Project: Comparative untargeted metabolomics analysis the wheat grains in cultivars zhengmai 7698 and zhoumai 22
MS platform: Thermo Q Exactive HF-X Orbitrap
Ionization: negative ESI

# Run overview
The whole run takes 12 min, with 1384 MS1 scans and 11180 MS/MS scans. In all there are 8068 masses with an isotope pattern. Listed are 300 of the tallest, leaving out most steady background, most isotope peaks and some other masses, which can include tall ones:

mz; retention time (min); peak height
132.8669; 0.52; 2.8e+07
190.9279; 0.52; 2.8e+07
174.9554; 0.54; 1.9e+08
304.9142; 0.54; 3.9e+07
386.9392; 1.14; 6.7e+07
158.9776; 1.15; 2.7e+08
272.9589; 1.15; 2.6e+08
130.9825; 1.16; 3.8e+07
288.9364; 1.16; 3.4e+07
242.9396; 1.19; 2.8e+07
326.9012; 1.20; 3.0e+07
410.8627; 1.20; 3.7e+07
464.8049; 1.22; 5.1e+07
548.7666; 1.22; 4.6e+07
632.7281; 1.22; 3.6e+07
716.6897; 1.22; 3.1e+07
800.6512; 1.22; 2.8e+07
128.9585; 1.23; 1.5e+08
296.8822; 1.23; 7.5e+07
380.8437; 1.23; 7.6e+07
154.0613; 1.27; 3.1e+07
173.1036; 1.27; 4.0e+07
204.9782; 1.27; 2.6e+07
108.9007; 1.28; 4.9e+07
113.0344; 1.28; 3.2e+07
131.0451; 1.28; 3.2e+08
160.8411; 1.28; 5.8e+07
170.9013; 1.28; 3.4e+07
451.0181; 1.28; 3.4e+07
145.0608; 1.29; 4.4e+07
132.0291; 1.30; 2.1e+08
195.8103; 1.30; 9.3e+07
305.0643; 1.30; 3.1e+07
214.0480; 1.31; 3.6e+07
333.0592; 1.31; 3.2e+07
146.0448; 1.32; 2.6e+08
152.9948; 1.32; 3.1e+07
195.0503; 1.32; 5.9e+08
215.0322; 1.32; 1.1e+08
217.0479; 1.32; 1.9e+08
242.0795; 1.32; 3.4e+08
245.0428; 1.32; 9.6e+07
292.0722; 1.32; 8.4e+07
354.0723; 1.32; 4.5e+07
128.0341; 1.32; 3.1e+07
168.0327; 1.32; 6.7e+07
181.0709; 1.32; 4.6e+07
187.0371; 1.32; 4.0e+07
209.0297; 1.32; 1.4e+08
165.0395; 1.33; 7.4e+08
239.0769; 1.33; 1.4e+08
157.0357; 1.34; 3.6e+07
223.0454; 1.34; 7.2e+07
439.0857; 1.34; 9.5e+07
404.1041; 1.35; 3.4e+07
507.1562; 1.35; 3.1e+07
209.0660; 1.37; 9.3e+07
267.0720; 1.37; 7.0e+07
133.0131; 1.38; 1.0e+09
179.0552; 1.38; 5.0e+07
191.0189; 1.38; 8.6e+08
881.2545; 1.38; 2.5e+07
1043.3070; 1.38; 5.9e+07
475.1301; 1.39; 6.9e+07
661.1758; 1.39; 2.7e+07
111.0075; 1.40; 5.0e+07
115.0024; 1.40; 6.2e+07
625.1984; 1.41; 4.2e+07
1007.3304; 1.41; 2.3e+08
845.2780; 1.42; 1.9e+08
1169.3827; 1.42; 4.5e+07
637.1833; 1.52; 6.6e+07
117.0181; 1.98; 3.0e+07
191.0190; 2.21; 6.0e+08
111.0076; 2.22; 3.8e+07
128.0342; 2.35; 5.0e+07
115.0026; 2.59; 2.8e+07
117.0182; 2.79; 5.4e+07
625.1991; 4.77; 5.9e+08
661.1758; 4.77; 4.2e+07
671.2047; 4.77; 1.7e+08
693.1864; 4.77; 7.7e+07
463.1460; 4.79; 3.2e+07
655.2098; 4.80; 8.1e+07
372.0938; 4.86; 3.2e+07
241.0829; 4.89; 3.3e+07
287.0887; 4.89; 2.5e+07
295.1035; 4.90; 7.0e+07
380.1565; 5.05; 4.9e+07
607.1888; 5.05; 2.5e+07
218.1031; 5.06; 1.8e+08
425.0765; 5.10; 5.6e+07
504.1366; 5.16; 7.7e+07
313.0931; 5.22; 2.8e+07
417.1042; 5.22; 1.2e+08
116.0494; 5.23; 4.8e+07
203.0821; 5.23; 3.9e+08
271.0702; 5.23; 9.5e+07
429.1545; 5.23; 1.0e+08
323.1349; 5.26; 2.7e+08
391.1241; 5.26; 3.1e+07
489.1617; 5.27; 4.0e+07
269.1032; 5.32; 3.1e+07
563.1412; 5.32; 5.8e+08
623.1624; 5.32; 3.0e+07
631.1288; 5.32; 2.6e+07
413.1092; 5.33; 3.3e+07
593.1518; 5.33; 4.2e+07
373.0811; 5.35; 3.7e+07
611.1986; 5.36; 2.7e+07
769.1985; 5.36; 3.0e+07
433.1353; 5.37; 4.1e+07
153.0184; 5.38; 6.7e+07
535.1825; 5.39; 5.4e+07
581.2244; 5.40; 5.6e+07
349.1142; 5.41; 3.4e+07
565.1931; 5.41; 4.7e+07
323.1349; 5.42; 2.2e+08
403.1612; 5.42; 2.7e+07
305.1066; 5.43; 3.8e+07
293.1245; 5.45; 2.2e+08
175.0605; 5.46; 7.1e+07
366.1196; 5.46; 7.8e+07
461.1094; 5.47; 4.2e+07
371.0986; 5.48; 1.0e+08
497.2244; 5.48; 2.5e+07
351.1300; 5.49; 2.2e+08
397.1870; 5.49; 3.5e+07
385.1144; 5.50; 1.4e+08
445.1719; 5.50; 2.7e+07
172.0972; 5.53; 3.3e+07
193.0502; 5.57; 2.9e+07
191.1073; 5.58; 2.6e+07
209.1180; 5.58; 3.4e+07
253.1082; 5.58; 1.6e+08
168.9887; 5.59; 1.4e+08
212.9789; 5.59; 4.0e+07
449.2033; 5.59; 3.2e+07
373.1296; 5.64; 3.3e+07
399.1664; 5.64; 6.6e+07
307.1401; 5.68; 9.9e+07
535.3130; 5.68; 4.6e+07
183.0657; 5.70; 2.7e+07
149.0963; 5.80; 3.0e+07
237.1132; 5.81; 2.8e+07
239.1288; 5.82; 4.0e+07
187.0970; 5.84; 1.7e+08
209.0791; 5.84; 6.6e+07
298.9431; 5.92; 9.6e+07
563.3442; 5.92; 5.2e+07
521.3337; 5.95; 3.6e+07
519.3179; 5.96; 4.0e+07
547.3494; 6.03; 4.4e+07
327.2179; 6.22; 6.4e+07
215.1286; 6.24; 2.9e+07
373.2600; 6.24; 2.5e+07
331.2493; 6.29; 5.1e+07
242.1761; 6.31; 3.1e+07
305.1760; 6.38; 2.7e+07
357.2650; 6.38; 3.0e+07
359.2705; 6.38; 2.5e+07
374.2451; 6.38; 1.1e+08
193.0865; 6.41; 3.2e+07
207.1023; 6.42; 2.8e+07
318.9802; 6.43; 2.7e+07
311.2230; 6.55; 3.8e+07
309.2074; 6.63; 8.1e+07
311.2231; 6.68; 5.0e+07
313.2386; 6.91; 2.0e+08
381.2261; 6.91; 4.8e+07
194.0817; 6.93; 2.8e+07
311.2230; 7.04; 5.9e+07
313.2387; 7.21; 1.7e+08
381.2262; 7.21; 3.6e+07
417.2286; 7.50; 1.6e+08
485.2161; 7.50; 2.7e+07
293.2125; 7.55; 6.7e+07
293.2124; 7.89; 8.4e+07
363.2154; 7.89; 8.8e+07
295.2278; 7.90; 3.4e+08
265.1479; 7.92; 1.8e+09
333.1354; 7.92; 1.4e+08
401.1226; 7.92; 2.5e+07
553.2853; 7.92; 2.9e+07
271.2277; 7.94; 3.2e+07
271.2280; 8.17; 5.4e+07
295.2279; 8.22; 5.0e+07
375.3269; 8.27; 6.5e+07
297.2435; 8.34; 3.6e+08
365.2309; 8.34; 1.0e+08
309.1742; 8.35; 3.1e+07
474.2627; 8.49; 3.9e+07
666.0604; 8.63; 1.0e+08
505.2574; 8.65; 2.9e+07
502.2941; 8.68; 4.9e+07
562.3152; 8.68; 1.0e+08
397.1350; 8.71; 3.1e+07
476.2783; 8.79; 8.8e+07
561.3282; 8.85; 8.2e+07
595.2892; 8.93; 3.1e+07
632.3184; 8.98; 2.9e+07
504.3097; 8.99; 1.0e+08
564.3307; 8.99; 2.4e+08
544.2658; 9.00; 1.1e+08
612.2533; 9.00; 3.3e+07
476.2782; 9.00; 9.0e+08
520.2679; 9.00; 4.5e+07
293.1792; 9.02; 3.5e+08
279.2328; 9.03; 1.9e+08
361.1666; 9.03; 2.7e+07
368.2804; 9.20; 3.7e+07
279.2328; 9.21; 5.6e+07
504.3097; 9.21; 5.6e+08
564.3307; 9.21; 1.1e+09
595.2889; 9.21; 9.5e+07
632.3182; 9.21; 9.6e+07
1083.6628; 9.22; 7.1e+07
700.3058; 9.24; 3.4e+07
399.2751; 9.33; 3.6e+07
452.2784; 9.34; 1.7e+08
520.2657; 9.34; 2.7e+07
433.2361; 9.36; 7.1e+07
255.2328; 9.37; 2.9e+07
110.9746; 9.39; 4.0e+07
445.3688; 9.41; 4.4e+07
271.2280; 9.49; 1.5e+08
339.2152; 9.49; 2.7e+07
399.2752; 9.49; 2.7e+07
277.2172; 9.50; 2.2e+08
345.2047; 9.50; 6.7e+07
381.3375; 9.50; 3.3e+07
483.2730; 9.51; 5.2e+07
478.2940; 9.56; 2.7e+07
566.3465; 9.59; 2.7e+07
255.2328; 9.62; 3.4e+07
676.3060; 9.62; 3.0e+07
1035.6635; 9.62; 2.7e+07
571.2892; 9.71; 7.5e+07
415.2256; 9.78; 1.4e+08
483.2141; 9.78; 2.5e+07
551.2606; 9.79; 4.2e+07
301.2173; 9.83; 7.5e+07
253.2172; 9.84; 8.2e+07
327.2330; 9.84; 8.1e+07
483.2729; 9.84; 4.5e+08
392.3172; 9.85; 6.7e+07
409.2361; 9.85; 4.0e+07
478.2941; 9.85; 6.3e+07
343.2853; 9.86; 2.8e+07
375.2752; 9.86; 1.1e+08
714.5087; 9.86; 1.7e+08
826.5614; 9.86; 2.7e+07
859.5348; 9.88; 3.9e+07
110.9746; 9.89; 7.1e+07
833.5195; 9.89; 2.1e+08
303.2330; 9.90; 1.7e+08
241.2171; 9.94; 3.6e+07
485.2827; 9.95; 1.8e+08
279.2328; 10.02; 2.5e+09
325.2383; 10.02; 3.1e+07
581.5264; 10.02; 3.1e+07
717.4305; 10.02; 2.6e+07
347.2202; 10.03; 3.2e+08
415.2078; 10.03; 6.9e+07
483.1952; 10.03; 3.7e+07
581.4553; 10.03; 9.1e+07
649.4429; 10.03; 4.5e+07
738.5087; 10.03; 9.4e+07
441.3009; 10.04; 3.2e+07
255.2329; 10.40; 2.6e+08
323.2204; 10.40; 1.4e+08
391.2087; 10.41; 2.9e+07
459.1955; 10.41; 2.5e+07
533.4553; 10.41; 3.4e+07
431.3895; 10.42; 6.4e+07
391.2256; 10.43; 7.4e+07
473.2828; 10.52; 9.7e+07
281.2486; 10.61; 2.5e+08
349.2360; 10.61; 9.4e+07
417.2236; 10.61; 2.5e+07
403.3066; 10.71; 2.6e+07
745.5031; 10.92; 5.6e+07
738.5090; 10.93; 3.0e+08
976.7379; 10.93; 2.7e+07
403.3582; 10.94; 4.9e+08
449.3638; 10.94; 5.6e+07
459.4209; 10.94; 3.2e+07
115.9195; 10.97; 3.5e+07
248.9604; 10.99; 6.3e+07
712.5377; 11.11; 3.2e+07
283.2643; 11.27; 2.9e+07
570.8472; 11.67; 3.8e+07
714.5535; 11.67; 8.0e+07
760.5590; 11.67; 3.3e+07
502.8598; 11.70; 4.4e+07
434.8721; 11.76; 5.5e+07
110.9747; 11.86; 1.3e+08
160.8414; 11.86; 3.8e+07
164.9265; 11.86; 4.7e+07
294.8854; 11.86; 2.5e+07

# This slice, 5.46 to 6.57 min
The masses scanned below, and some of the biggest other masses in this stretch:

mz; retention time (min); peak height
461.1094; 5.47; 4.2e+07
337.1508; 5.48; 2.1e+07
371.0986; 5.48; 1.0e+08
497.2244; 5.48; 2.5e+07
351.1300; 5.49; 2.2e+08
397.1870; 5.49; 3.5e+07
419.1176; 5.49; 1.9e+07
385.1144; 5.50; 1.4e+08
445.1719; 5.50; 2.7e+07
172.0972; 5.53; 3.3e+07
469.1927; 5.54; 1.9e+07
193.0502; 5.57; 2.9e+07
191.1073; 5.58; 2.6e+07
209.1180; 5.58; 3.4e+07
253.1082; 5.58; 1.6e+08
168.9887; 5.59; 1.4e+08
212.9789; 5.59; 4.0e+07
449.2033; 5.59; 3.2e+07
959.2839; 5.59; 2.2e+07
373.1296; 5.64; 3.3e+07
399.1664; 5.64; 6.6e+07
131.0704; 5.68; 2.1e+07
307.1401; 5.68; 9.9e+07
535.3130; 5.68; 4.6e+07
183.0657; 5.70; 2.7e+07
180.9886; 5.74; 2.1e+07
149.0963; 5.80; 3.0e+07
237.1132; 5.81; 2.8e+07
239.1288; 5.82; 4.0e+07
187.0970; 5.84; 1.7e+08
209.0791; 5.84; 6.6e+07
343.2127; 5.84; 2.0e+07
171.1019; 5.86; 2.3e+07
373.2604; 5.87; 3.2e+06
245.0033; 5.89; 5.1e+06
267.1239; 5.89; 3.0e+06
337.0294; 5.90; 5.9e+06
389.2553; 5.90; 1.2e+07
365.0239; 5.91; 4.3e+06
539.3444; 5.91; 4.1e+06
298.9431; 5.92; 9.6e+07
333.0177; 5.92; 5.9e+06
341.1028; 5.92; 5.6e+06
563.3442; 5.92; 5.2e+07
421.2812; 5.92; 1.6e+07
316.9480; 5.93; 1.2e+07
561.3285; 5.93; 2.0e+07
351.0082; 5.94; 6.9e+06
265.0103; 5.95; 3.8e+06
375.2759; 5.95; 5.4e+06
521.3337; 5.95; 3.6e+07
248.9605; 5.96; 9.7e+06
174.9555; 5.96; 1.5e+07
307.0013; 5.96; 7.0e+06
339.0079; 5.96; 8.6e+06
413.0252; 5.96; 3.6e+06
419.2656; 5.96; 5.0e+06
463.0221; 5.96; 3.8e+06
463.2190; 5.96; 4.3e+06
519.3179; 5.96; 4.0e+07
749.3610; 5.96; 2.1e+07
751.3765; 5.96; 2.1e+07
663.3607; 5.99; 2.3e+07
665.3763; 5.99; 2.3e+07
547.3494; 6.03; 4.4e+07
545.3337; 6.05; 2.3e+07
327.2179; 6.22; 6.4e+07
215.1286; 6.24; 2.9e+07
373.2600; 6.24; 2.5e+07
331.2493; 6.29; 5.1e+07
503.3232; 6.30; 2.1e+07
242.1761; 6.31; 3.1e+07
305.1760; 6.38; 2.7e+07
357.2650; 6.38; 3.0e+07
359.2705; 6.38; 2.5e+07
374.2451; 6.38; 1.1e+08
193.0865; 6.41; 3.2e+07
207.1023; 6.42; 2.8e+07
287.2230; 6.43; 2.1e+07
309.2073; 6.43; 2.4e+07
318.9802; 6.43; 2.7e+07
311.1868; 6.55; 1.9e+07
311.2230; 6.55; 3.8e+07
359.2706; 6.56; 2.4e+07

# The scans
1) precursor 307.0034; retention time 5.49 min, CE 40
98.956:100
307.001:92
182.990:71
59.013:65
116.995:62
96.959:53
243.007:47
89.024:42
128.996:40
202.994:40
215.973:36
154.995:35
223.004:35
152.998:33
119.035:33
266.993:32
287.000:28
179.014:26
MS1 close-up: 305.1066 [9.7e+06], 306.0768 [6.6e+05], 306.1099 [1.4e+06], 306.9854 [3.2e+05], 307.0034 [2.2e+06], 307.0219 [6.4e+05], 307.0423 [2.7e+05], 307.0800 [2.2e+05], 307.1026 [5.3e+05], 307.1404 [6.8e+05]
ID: No formula scored well. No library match. The spectrum may be mixed.

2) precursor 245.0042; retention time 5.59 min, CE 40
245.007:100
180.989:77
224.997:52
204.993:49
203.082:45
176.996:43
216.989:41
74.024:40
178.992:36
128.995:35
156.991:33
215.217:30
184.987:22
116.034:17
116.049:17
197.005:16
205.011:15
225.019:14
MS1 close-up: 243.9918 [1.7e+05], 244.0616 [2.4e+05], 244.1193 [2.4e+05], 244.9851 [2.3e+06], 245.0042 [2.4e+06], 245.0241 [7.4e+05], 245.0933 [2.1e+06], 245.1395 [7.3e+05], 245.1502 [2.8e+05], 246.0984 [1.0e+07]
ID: Precursor loses HF to 224.997. No formula scored well. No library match. The spectrum may be mixed.

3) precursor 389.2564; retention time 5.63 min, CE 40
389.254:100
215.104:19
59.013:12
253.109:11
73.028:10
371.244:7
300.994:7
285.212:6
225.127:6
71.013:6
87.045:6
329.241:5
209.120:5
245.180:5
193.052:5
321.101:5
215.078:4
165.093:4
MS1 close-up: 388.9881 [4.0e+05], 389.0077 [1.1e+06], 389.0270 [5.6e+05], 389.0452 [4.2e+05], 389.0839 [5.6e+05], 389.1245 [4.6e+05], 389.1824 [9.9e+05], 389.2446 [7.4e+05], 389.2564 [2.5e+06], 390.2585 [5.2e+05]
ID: Precursor loses H2O to 371.244. No formula scored well. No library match. The spectrum may be mixed.

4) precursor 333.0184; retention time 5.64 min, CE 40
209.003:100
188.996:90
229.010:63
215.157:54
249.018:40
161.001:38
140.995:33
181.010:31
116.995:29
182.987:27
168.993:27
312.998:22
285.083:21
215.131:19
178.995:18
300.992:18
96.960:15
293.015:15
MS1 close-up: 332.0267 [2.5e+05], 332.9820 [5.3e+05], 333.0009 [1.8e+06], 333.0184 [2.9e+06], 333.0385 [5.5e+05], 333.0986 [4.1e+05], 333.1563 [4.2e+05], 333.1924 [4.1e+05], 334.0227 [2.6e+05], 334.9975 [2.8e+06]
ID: Probably not a sample metabolite as such: cobalt adduct ion, CoC7H18N2O7S-. The spectrum may be mixed.

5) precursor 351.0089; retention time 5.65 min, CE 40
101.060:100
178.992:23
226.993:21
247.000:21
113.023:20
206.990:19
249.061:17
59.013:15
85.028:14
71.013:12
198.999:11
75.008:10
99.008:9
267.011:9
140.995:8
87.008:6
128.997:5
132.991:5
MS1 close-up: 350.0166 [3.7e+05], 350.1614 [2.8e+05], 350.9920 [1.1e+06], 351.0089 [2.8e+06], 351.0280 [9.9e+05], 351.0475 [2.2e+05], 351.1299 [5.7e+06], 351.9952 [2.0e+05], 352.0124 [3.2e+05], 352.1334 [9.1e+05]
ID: Formula candidates: C9H13N4O5P2S-, score 0.10. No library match. The spectrum may be mixed.

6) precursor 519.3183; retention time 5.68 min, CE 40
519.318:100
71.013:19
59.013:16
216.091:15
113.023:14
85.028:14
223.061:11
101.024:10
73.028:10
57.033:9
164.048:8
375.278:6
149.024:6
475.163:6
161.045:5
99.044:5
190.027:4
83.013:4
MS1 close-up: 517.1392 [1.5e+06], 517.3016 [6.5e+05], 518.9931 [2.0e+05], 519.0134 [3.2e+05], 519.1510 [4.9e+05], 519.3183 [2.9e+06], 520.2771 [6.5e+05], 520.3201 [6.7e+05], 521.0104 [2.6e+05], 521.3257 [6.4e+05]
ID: No formula scored well. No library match.

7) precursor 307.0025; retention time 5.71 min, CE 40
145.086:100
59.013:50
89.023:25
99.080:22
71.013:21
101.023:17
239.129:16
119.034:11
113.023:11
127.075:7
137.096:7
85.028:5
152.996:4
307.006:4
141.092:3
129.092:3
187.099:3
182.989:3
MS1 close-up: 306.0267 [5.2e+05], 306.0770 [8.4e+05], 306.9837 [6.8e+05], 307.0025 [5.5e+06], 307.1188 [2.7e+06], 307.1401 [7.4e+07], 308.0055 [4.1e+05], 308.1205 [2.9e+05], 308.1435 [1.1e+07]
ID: No formula scored well. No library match. The spectrum may be mixed.

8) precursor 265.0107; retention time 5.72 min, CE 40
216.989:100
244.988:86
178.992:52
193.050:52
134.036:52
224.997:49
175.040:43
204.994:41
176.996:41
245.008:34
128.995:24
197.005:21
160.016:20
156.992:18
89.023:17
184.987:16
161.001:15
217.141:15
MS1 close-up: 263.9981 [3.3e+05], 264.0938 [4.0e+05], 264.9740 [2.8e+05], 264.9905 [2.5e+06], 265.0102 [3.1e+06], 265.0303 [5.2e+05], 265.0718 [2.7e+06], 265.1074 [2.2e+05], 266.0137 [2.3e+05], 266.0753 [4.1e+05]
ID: No formula scored well. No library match. The spectrum may be mixed.

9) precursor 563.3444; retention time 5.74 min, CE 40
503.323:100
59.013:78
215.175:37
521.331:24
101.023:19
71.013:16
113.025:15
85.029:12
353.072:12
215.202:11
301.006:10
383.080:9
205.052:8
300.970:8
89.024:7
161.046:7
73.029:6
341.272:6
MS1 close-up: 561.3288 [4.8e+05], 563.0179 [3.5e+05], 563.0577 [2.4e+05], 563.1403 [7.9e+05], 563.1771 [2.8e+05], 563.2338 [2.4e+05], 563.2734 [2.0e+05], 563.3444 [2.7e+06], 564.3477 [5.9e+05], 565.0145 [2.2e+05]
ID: Tentative composition C28H51O11-. This ion alone may not settle the call.
Peaks:
59.013 C2H3O2-
71.013 C3H3O2-
73.029 C3H5O2-
85.029 C4H5O2-
89.024 C3H5O3-
101.023 C4H5O3-
113.025 C5H5O3-
521.331 C26H49O10- loss of C2H2O

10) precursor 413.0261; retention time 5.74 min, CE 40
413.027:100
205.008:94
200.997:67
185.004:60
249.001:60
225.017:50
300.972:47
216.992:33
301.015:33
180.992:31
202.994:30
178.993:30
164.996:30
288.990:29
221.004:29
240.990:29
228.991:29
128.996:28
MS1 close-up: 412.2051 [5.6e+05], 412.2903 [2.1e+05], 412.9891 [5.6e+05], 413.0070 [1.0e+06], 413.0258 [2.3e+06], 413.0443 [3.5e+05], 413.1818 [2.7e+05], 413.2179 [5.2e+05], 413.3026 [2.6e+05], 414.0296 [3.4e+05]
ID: Formula candidates: C10H15N4O10P2-, score 0.18. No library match. The spectrum may be mixed.

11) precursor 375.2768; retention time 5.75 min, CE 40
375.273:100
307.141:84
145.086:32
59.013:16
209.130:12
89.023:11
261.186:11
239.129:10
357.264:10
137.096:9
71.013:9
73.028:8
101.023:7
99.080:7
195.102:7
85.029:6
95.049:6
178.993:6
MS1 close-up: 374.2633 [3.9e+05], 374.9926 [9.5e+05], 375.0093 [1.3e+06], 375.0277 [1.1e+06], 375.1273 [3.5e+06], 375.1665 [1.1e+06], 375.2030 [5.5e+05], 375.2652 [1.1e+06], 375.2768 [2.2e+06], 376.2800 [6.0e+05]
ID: Tentative composition C20H39O6-. A better scan would help confirm this. The spectrum may be mixed.

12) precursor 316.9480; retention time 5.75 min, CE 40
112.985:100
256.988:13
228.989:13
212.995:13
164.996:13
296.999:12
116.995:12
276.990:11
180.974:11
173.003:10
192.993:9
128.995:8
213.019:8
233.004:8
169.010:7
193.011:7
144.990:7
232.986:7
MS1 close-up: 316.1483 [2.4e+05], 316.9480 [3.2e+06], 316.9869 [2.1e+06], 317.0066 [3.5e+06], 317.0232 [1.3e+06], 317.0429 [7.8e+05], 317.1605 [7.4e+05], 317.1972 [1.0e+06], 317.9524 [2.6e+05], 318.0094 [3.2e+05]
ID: Probably not a sample metabolite as such: salt cluster ion, C5HO6F6Na2-. A better scan would help confirm this. The spectrum may be mixed.

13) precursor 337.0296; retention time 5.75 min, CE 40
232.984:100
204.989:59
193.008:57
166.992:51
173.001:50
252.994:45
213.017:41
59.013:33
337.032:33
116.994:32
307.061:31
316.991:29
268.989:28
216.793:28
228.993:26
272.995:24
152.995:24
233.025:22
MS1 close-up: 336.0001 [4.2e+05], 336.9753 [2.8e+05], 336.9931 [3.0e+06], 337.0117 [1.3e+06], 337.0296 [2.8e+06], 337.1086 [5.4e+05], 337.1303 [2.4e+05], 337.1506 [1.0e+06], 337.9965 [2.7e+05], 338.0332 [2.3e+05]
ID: No formula scored well. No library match. The spectrum may be mixed.

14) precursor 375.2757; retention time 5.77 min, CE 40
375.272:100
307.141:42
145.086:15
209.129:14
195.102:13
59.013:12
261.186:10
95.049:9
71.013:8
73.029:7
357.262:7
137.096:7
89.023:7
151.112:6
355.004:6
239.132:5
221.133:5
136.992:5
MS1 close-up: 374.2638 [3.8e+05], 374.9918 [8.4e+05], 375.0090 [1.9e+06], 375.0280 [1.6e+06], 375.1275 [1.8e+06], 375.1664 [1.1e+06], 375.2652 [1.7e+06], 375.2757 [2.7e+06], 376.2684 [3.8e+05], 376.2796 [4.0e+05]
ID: Tentative composition C20H39O6-. The spectrum may be mixed.
Peaks:
59.013 C2H3O2-
71.013 C3H3O2-
73.029 C3H5O2-
89.023 C3H5O3-
95.049 C6H7O-
137.096 C9H13O-
145.086 C7H13O3-
151.112 C10H15O-
195.102 C11H15O3-
357.262 C20H37O5- loss of H2O
375.272 C20H39O6- (precursor)

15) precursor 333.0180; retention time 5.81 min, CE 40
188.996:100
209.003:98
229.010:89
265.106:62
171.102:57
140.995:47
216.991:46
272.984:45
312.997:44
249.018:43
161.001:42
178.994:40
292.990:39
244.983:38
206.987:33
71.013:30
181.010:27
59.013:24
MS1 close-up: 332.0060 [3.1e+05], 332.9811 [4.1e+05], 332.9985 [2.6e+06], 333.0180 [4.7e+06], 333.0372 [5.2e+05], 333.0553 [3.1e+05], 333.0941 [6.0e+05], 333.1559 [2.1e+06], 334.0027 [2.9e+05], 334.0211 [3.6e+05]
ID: Probably not a sample metabolite as such: cobalt adduct ion, CoC7H18N2O7S-. The spectrum may be mixed.

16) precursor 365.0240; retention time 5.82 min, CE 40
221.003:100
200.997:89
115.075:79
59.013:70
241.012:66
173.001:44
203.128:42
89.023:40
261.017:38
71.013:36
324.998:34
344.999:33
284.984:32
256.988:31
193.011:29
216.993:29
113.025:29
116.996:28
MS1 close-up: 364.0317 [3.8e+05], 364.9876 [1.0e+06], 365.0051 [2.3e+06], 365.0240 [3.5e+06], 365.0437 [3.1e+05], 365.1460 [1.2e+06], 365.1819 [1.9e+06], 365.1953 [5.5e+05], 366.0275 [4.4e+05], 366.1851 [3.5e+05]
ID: No formula scored well. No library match. The spectrum may be mixed.

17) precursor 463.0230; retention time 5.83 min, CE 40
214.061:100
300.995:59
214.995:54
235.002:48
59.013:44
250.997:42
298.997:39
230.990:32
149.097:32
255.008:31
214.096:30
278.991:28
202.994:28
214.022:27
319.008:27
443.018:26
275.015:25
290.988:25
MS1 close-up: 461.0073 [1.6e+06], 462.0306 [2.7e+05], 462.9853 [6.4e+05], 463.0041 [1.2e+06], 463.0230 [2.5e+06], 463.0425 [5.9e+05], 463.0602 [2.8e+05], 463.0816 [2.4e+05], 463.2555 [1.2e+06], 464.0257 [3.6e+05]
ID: No formula scored well. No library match. The spectrum may be mixed.

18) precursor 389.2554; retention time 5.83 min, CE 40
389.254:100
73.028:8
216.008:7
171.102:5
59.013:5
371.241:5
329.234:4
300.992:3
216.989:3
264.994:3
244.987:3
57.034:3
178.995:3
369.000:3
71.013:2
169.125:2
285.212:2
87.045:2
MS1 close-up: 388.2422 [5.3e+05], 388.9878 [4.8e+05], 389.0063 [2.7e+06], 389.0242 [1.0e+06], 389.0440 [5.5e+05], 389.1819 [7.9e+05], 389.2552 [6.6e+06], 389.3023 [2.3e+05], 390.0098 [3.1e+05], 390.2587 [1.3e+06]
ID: Tentative composition C20H37O7-.

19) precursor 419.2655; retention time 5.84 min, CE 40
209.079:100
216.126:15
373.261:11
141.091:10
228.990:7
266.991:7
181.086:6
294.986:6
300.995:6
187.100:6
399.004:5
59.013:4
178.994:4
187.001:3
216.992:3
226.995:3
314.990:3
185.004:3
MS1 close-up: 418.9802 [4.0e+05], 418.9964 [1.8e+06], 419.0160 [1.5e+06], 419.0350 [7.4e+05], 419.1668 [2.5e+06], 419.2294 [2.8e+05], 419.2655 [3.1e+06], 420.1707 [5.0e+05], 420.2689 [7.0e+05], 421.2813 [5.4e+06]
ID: Tentative composition C21H39O8-. This ion alone may not settle the call. Some main peaks are unassigned, so the spectrum may be mixed. The spectrum may be mixed.

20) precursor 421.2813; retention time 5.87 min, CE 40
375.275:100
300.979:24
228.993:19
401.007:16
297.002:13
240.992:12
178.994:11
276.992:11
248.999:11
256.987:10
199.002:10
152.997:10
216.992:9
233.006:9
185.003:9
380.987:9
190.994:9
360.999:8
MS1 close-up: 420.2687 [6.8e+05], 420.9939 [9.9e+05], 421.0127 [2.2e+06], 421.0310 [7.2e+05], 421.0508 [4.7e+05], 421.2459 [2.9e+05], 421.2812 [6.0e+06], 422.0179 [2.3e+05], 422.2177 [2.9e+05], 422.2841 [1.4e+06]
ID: Tentative composition C21H41O8-. This ion alone may not settle the call.

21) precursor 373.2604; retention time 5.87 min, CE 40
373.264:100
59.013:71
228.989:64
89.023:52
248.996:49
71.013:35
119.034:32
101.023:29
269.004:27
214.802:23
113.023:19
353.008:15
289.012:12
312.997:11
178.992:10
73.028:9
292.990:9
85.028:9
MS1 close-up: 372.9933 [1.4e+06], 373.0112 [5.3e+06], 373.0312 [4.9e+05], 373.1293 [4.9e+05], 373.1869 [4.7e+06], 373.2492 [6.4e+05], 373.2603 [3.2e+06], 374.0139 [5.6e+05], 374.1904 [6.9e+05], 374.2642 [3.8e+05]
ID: No formula scored well. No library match. The spectrum may be mixed.

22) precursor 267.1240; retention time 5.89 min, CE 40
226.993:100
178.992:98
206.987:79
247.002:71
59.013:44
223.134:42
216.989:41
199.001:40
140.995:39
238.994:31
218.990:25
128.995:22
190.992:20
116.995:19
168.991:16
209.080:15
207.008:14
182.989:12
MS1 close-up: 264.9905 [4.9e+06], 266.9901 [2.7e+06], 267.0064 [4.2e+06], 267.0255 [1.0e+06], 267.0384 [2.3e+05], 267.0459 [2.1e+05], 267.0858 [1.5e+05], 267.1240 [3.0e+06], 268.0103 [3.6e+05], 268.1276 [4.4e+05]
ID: Tentative composition C14H19O5-. This spectrum alone may not be enough to confirm it. Some main peaks are unassigned, so the spectrum may be mixed. The spectrum may be mixed.

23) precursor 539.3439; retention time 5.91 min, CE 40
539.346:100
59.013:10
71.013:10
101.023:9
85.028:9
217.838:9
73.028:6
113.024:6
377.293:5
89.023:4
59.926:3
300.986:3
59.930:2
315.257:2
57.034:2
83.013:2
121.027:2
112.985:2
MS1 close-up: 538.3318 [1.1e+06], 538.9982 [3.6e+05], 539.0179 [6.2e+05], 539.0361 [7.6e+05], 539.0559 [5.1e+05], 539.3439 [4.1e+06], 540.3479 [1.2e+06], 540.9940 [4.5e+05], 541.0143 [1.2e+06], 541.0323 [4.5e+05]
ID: No formula scored well. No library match.

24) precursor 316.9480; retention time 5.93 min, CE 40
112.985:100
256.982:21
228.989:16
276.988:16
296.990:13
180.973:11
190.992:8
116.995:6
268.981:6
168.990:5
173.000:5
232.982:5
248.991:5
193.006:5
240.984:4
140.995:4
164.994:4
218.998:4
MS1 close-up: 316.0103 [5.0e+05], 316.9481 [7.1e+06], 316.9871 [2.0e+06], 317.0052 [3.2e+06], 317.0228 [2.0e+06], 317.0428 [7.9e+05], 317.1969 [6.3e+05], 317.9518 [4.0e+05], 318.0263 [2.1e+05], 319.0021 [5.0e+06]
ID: Probably not a sample metabolite as such: salt cluster ion, C5HO6F6Na2-. The spectrum may be mixed.

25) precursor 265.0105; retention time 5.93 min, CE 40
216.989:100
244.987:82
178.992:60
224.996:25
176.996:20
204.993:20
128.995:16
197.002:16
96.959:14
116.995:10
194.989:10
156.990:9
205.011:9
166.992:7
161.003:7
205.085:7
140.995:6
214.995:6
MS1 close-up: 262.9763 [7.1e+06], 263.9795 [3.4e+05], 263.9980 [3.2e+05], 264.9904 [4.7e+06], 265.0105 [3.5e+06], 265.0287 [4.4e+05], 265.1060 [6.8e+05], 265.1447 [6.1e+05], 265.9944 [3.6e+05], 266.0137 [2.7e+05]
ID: Ion formula C8H4F7O2-; adduct and structure open. This ion alone may not settle the call.
Peaks:
116.995 C5F3-
156.990 C4HF4O2-
161.003 C4H2F5O-
216.989 C7F7- loss of CH4O2

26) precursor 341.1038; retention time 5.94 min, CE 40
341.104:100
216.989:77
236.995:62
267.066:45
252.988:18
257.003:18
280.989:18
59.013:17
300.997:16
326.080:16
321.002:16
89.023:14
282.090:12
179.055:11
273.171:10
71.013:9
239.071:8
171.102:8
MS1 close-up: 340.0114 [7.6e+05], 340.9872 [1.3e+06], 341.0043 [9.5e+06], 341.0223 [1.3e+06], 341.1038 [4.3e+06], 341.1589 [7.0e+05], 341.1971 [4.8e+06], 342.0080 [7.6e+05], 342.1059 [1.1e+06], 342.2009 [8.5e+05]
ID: No formula scored well. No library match. The spectrum may be mixed.

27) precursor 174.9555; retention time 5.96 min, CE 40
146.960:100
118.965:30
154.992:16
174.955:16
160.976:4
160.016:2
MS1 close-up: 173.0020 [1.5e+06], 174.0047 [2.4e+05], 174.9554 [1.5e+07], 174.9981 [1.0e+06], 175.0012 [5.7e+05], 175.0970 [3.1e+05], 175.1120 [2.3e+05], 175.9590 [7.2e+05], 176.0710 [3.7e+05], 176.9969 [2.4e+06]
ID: Likely inorganic or metal-containing ion. A better scan would help confirm this.

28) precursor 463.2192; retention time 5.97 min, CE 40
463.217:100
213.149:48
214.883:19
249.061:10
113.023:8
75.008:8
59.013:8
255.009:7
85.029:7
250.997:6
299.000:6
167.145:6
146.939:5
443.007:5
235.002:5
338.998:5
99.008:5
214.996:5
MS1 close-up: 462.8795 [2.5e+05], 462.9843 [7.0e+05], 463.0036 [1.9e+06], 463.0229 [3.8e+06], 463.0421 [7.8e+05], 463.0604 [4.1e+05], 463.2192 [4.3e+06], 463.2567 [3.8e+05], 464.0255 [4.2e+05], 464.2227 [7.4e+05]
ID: Ion formula C21H35O11-; adduct and structure open. The spectrum may be mixed.

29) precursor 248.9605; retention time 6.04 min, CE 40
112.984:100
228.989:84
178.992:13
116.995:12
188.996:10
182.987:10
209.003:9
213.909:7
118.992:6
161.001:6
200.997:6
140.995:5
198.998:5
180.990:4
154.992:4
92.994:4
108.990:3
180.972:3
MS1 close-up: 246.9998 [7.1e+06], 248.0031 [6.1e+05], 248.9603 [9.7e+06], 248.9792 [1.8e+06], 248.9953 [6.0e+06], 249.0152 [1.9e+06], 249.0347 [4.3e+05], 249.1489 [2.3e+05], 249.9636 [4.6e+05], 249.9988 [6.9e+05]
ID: Probably not a sample metabolite as such: salt cluster ion, C4O4F6Na-. A better scan would help confirm this. The spectrum may be mixed.

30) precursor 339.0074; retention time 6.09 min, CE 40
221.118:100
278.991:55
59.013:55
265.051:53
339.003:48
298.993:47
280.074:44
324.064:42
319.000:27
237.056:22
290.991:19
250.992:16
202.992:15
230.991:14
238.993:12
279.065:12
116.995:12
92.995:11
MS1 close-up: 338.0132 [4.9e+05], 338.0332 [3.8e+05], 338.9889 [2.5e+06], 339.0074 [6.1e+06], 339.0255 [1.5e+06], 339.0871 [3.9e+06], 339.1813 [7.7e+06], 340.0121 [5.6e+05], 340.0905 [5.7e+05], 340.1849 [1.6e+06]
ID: No formula scored well. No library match. The spectrum may be mixed.

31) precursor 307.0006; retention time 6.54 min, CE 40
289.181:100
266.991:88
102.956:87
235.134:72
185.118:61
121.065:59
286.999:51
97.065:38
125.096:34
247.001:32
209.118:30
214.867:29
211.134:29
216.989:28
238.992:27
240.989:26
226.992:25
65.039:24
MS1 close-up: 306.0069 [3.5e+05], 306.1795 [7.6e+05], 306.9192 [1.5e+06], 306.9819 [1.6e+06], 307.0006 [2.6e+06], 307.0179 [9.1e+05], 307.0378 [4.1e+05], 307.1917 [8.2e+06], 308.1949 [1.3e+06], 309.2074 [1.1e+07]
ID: No formula scored well. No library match. The spectrum may be mixed.

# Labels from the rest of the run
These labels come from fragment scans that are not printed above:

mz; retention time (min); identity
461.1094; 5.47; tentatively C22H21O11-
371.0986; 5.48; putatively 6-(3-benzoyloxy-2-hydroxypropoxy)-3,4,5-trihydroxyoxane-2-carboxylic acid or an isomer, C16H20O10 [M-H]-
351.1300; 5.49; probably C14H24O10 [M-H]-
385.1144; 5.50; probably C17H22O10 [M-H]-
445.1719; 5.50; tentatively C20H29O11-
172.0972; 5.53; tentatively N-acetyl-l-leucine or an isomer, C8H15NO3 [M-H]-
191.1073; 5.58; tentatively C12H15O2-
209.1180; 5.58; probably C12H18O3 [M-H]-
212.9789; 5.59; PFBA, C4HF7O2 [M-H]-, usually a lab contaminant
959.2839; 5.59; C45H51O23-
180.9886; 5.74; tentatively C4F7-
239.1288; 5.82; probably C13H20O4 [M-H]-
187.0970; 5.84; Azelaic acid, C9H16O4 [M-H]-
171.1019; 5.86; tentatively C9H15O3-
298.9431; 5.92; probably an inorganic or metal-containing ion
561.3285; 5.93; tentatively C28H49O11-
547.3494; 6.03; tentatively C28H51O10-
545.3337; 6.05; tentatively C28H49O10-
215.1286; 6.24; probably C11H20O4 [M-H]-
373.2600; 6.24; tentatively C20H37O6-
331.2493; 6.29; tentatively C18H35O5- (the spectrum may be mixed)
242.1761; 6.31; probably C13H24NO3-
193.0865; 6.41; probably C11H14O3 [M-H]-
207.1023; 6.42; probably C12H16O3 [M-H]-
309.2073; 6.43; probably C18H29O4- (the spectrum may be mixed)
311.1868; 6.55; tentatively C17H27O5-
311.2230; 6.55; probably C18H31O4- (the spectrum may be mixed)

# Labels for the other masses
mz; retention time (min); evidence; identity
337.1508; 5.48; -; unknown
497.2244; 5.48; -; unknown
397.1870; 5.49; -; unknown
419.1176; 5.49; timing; probably [M-H+HCOONa]- of the molecule that gives 351.1300 (C14H24O10)
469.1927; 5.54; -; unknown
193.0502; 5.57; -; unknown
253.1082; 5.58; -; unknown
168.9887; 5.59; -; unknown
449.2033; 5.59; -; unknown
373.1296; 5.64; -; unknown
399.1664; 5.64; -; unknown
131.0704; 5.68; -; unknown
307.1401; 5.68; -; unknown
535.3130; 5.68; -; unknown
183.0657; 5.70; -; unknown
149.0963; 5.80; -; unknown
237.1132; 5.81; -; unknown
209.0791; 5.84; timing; probably [M+Na-2H]- of the molecule that gives 187.0970 (Azelaic acid)
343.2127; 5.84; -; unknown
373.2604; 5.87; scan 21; unknown
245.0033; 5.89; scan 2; unknown
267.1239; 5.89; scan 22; tentatively C14H19O5- (the spectrum may be mixed)
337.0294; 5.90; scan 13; unknown
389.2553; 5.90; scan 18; tentatively C20H37O7-
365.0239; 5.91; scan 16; unknown
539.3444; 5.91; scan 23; unknown
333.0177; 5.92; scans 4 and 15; probably a cobalt adduct ion
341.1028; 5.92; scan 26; unknown
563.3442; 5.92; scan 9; tentatively C28H51O11-
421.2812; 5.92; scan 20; tentatively C21H41O8-
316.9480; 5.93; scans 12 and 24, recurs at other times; probably a salt cluster ion (perhaps background, or a peak's tail)
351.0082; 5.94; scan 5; unknown
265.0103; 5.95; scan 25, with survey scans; probably an isotope peak of 263.0115, and not the ion that its scan alone suggests
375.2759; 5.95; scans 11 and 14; tentatively C20H39O6- (the spectrum may be mixed)
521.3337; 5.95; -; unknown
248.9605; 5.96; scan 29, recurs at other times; probably a salt cluster ion (perhaps background, or a peak's tail)
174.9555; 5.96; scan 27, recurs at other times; probably an inorganic or metal-containing ion (perhaps background, or a peak's tail)
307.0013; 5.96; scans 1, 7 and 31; unknown
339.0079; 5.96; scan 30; unknown
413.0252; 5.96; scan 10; unknown
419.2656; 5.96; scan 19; tentatively C21H39O8- (the spectrum may be mixed)
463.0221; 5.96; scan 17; unknown
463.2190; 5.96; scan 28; probably C21H35O11- (the spectrum may be mixed)
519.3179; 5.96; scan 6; unknown
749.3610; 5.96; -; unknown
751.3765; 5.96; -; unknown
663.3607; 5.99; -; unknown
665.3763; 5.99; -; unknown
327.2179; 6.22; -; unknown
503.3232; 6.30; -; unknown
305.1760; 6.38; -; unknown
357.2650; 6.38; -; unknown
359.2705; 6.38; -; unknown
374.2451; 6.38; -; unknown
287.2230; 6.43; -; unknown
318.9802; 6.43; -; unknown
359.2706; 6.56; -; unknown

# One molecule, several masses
- At 5.49 min, 2 masses probably come from one molecule, C14H24O10: 351.1300 [M-H]- and 419.1176 [M-H+HCOONa]-.
- At 5.84 min, 2 masses probably come from one molecule, Azelaic acid (C9H16O4): 187.0970 [M-H]- and 209.0791 [M+Na-2H]-.